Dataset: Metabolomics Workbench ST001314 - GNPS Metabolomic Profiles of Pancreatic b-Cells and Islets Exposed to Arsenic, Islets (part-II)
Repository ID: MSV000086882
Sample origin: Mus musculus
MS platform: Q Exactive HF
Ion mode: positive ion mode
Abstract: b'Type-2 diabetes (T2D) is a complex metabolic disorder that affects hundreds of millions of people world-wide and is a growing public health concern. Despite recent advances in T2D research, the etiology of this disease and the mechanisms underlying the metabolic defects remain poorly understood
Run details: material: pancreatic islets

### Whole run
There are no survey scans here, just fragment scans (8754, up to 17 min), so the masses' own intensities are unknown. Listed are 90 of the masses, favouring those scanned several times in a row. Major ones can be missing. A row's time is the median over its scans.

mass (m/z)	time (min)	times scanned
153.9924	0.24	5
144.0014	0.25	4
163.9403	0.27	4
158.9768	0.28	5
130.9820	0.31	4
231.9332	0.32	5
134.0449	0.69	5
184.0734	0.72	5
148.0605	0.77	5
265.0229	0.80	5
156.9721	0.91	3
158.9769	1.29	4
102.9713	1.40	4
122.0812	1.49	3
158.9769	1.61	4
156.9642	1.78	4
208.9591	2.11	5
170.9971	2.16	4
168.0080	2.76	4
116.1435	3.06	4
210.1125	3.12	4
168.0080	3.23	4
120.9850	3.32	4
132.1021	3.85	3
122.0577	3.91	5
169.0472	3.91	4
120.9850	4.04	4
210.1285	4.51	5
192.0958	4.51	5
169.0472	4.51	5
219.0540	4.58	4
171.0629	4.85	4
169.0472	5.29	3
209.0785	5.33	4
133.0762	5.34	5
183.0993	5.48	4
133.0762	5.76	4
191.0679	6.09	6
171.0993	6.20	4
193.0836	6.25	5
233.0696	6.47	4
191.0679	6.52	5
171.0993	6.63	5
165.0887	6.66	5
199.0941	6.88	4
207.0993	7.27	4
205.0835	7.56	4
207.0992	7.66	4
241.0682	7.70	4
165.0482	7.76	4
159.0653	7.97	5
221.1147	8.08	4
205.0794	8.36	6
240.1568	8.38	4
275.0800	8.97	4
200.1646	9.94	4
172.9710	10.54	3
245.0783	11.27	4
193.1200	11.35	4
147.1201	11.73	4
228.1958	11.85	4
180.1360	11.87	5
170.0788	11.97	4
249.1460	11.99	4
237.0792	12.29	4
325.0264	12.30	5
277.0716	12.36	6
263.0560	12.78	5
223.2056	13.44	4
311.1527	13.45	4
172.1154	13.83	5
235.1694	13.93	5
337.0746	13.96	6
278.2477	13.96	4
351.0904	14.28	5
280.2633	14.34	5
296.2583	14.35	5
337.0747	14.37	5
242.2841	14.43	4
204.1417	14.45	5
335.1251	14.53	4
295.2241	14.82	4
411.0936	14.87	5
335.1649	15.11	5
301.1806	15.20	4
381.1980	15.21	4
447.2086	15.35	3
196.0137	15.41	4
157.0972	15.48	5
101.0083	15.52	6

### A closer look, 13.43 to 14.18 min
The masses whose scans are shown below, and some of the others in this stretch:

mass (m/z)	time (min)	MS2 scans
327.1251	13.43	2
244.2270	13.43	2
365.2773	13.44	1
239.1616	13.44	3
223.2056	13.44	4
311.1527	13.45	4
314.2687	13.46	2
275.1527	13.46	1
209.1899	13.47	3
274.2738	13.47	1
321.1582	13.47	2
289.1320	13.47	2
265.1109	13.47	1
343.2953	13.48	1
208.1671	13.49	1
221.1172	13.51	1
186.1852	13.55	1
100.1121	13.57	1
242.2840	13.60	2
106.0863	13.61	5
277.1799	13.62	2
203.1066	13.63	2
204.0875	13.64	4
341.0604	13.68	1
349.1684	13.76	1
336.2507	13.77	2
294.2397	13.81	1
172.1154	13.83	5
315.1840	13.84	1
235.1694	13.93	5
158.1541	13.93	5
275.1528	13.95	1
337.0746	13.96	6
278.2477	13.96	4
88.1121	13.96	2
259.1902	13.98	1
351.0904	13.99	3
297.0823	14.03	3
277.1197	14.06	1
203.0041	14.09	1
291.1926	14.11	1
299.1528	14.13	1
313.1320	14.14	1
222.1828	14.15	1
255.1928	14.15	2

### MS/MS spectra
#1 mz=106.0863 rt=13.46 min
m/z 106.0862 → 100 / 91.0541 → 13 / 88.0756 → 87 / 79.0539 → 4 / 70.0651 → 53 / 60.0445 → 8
Ion formula C4H12NO2+; adduct and structure open. (p = 1.00). Likely class: Organonitrogen compounds. Possibly formed in the source.
Fragment ions: 106.0862 = precursor; 88.0756 = C4H10NO+ (loss of H2O); 70.0651 = C4H8N+ (loss of 2 H2O); 60.0445 = C2H6NO+ (loss of C2H6O)

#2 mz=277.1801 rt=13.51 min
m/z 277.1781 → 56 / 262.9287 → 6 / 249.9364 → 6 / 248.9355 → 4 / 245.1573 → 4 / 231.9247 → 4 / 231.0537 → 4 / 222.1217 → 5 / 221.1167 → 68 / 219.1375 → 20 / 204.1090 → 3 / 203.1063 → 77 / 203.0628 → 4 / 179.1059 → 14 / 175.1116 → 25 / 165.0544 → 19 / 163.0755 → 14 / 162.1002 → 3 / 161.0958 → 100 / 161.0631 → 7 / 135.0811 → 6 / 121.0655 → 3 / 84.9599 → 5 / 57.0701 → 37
Ion formula C17H25O3+; adduct and structure open. (p = 1.00).
Fragment ions: 277.1781 = precursor; 221.1167 = C13H17O3+ (loss of C4H8); 219.1375 = C14H19O2+ (loss of C3H6O); 203.1063 = C13H15O2+ (loss of C4H10O); 179.1059 = C11H15O2+ (loss of C6H10O); 175.1116 = C12H15O+ (loss of C5H10O2); 165.0544 = C9H9O3+ (loss of C8H16); 163.0755 = C10H11O2+ (loss of C7H14O); 161.0958 = C11H13O+ (loss of C6H12O2); 135.0811 = C9H11O+ (loss of C8H14O2); 57.0701 = C4H9+

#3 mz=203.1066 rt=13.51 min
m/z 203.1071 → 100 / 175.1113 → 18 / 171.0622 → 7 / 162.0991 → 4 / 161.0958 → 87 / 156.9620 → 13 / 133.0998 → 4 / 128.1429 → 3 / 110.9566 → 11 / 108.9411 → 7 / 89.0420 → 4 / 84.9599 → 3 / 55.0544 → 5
Ion formula C13H15O2+; adduct and structure open. (p = 0.99).
Fragment ions: 203.1071 = precursor; 175.1113 = C12H15O+ (loss of CO); 161.0958 = C11H13O+ (loss of C2H2O); 55.0544 = C4H7+ (loss of C9H8O2)

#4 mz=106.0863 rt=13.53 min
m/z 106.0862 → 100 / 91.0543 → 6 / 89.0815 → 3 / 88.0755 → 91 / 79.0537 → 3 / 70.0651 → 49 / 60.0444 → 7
Ion formula C4H12NO2+; adduct and structure open. (p = 1.00). Likely class: Organonitrogen compounds. Possibly formed in the source.
Fragment ions: 106.0862 = precursor; 88.0755 = C4H10NO+ (loss of H2O); 70.0651 = C4H8N+ (loss of 2 H2O); 60.0444 = C2H6NO+ (loss of C2H6O)

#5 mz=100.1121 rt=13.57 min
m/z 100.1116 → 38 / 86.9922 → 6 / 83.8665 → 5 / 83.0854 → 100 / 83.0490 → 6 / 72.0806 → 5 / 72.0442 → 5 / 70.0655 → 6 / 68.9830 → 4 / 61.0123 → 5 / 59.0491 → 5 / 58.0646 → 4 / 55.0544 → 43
Ion formula C6H14N+; adduct and structure open. (p = 1.00). Likely class: Organonitrogen compounds.
Fragment ions: 100.1116 = precursor; 83.0854 = C6H11+ (loss of NH3); 72.0806 = C4H10N+ (loss of C2H4); 70.0655 = C4H8N+ (loss of C2H6); 58.0646 = C3H8N+ (loss of C3H6); 55.0544 = C4H7+ (loss of C2H7N)

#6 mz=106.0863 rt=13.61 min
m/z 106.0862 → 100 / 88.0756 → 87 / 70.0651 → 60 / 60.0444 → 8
Best structure, with high confidence: Diethanolamine, OCCNCCO (C4H11NO2, [M+H]+). (p = 0.92).
Fragment ions: 106.0862 = precursor; 88.0756 = C4H10NO+ (loss of H2O); 70.0651 = C4H8N+ (loss of 2 H2O); 60.0444 = C2H6NO+ (loss of C2H6O)
Chance of each structure for C4H11NO2 [M+H]+: Diethanolamine, OCCNCCO (92%); other (8%)

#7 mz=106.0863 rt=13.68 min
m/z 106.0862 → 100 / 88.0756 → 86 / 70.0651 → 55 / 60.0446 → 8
Best structure, with high confidence: Diethanolamine, OCCNCCO (C4H11NO2, [M+H]+). (p = 0.92). Likely class: Organonitrogen compounds.
Fragment ions: 106.0862 = precursor; 88.0756 = C4H10NO+ (loss of H2O); 70.0651 = C4H8N+ (loss of 2 H2O); 60.0446 = C2H6NO+ (loss of C2H6O)
Chance of each structure for C4H11NO2 [M+H]+: Diethanolamine, OCCNCCO (92%); other (8%)

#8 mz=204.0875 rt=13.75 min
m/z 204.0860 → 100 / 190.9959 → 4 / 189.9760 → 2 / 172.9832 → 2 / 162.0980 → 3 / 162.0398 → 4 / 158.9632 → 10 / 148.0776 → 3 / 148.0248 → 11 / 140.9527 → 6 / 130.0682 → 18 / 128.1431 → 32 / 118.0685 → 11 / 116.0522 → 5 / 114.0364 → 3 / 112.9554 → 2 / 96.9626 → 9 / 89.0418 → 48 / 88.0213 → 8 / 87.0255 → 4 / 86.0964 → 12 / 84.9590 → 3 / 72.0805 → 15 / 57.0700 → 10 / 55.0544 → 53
Ion formula C9H18NS2+; adduct and structure open. (p = 0.94).
Fragment ions: 204.0860 = precursor; 162.0398 = C6H12NS2+ (loss of C3H6); 148.0248 = C5H10NS2+ (loss of C4H8); 130.0682 = C6H12NS+ (loss of C3H6S); 128.1431 = C8H18N+ (loss of CS2); 118.0685 = C5H12NS+ (loss of C4H6S); 116.0522 = C5H10NS+ (loss of C4H8S); 114.0364 = C5H8NS+ (loss of C4H10S); 89.0418 = C4H9S+ (loss of C5H9NS); 88.0213 = C3H6NS+ (loss of C6H12S); 87.0255 = C4H7S+ (loss of C5H11NS); 86.0964 = C5H12N+ (loss of C4H6S2); 72.0805 = C4H10N+ (loss of C5H8S2); 57.0700 = C4H9+ (loss of C5H9NS2); 55.0544 = C4H7+ (loss of C5H11NS2)

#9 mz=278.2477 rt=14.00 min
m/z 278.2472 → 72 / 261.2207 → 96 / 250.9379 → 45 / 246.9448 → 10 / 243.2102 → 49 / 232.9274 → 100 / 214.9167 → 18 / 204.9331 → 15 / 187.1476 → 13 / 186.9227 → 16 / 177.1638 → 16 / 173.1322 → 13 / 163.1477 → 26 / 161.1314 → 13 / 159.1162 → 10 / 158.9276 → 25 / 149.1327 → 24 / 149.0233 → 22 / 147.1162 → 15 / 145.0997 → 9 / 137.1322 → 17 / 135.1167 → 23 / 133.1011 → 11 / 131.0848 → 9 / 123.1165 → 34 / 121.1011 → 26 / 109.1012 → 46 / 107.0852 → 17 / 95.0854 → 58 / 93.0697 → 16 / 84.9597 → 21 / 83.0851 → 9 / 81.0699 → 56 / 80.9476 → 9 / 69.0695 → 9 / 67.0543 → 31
Best ion formula, uncertain: C18H32NO+. (p = 0.54).
Fragment ions: 278.2472 = precursor; 261.2207 = C18H29O+ (loss of NH3); 243.2102 = C18H27+ (loss of H2O + NH3); 177.1638 = C13H21+ (loss of C5H11NO); 163.1477 = C12H19+ (loss of C6H13NO); 161.1314 = C12H17+ (loss of C6H15NO); 149.1327 = C11H17+ (loss of C7H15NO); 147.1162 = C11H15+ (loss of C7H17NO); 137.1322 = C10H17+ (loss of C8H15NO); 135.1167 = C10H15+ (loss of C8H17NO); 133.1011 = C10H13+ (loss of C8H19NO); 131.0848 = C10H11+; 123.1165 = C9H15+ (loss of C9H17NO); 121.1011 = C9H13+ (loss of C9H19NO); 109.1012 = C8H13+ (loss of C10H19NO); 107.0852 = C8H11+ (loss of C10H21NO); 95.0854 = C7H11+ (loss of C11H21NO); 93.0697 = C7H9+ (loss of C11H23NO); 83.0851 = C6H11+ (loss of C12H21NO); 81.0699 = C6H9+ (loss of C12H23NO); 69.0695 = C5H9+; 67.0543 = C5H7+

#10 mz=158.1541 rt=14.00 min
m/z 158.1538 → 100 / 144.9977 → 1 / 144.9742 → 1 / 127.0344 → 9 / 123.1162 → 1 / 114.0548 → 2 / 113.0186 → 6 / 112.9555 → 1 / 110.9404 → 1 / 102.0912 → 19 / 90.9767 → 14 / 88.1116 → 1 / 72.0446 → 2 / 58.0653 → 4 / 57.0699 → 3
Best ion formula, uncertain: C9H20NO+.

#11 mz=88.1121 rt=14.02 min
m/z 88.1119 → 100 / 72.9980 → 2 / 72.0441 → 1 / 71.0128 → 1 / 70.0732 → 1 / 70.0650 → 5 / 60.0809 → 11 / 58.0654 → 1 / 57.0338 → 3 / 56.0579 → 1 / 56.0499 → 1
C5H14N+; most likely C5H13N as [M+H]+. No structure assigned.

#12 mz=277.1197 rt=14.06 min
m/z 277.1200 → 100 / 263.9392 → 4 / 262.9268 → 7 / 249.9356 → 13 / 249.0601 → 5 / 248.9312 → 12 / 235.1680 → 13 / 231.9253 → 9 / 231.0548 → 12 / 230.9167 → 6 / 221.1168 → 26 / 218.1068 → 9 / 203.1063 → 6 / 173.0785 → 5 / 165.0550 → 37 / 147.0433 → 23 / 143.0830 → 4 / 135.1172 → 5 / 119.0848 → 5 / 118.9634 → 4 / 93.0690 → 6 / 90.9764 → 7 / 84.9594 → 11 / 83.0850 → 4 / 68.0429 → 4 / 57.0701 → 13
No confident formula. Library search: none.

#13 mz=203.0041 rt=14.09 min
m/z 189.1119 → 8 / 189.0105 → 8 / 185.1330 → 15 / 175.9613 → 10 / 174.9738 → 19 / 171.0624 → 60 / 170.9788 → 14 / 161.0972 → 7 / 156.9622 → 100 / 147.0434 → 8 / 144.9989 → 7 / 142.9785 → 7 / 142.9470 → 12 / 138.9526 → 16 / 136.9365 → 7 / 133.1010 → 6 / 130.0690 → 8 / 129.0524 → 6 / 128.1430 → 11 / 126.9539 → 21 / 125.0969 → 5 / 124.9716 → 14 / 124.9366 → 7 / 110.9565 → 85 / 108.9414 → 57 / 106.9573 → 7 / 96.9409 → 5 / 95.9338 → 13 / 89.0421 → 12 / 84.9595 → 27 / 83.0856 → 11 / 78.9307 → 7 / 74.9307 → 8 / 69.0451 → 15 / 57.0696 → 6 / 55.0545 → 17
Neutral losses: C2H4 to 174.9738, CH4O to 170.9788, C2H6O to 156.9622. No confident formula. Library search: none.

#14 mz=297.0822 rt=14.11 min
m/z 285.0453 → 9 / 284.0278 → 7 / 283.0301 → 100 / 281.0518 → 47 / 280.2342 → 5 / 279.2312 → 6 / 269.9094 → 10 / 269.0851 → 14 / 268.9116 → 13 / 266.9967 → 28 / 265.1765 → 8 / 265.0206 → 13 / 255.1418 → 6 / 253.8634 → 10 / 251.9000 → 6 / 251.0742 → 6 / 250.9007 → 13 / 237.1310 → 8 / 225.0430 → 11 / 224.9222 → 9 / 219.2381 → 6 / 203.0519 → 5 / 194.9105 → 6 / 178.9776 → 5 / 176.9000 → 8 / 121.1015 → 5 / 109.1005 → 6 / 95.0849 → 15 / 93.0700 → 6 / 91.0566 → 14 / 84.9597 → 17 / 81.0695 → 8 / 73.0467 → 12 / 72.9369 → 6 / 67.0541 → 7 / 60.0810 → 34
No confident formula. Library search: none.

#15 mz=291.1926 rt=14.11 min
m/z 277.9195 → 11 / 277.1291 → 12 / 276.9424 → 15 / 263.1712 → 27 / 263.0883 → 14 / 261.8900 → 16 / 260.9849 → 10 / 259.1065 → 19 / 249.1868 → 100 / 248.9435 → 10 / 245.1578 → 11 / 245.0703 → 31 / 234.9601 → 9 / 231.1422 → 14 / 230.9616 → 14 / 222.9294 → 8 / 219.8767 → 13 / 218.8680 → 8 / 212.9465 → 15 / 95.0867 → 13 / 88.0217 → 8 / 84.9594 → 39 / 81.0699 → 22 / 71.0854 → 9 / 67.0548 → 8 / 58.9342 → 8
No confident formula. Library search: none.

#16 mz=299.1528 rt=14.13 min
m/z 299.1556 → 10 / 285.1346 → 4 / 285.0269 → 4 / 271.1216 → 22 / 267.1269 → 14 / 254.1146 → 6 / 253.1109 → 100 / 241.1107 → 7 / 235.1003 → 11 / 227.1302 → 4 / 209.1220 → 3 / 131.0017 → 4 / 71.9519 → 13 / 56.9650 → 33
Probably not a sample metabolite as such: calcium adduct ion, CaC14H27O4+. (p = 0.59)

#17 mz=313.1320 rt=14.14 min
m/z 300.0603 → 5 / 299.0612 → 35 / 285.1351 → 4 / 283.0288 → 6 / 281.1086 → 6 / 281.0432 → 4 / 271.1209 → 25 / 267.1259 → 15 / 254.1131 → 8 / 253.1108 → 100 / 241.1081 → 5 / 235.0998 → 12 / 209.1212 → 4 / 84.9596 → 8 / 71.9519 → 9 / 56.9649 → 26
Neutral losses: C2H2O to 271.1209, CH2O2 to 267.1259, C2H4O2 to 253.1108. No confident formula. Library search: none.

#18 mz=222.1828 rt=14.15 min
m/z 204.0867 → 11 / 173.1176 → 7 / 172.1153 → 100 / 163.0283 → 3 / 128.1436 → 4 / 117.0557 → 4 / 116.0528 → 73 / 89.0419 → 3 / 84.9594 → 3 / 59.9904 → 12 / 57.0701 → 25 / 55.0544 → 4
Best ion formula, uncertain: C12H25NNaO+. Another ion of the same compound would help confirm this. Much of the strong signal is not assigned to this ion.

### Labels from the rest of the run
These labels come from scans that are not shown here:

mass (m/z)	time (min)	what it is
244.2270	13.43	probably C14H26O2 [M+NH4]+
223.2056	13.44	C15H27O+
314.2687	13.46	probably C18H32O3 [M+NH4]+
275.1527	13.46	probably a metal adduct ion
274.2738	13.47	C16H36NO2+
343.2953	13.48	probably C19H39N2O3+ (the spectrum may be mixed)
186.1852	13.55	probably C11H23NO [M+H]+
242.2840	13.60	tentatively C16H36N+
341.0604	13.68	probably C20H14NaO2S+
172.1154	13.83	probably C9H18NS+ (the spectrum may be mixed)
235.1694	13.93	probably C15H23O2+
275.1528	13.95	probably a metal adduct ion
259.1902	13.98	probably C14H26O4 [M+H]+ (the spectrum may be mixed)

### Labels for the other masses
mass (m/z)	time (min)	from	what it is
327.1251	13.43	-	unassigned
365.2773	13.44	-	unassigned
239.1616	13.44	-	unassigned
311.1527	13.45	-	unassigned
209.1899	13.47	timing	probably [M+H-H2O]+ of the molecule that gives 244.2270 (C14H26O2)
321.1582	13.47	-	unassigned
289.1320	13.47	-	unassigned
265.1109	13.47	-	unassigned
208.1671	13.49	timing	probably [M+Na]+ of the molecule that gives 186.1852 (C11H23NO)
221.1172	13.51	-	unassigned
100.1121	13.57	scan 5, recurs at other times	C6H14N+ (perhaps background, or a peak's tail)
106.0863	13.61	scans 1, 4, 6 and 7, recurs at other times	Diethanolamine, C4H11NO2 [M+H]+, usually a lab contaminant (perhaps background, or a peak's tail)
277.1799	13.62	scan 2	C17H25O3+
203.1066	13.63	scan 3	C13H15O2+
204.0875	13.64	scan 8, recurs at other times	C9H18NS2+ (perhaps background, or a peak's tail)
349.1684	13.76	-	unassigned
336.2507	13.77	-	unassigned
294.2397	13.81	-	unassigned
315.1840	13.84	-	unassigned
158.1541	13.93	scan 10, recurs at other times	tentatively C9H20NO+ (perhaps background, or a peak's tail)
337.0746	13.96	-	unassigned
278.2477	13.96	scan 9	tentatively C18H32NO+
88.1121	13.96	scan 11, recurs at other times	probably C5H13N [M+H]+ (perhaps background, or a peak's tail)
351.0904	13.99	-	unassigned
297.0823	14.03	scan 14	unassigned
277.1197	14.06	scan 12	unassigned
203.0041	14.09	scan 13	unassigned
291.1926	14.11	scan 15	unassigned
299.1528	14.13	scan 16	probably a calcium adduct ion
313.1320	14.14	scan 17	unassigned
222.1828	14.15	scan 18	tentatively C12H25NNaO+ (the spectrum may be mixed)
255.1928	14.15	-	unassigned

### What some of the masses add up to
- At 13.43 min, 2 masses probably come from one molecule, C14H26O2: 244.2270 [M+NH4]+ and 209.1899 [M+H-H2O]+.
- At 13.55 min, 2 masses probably come from one molecule, C11H23NO: 186.1852 [M+H]+ and 208.1671 [M+Na]+.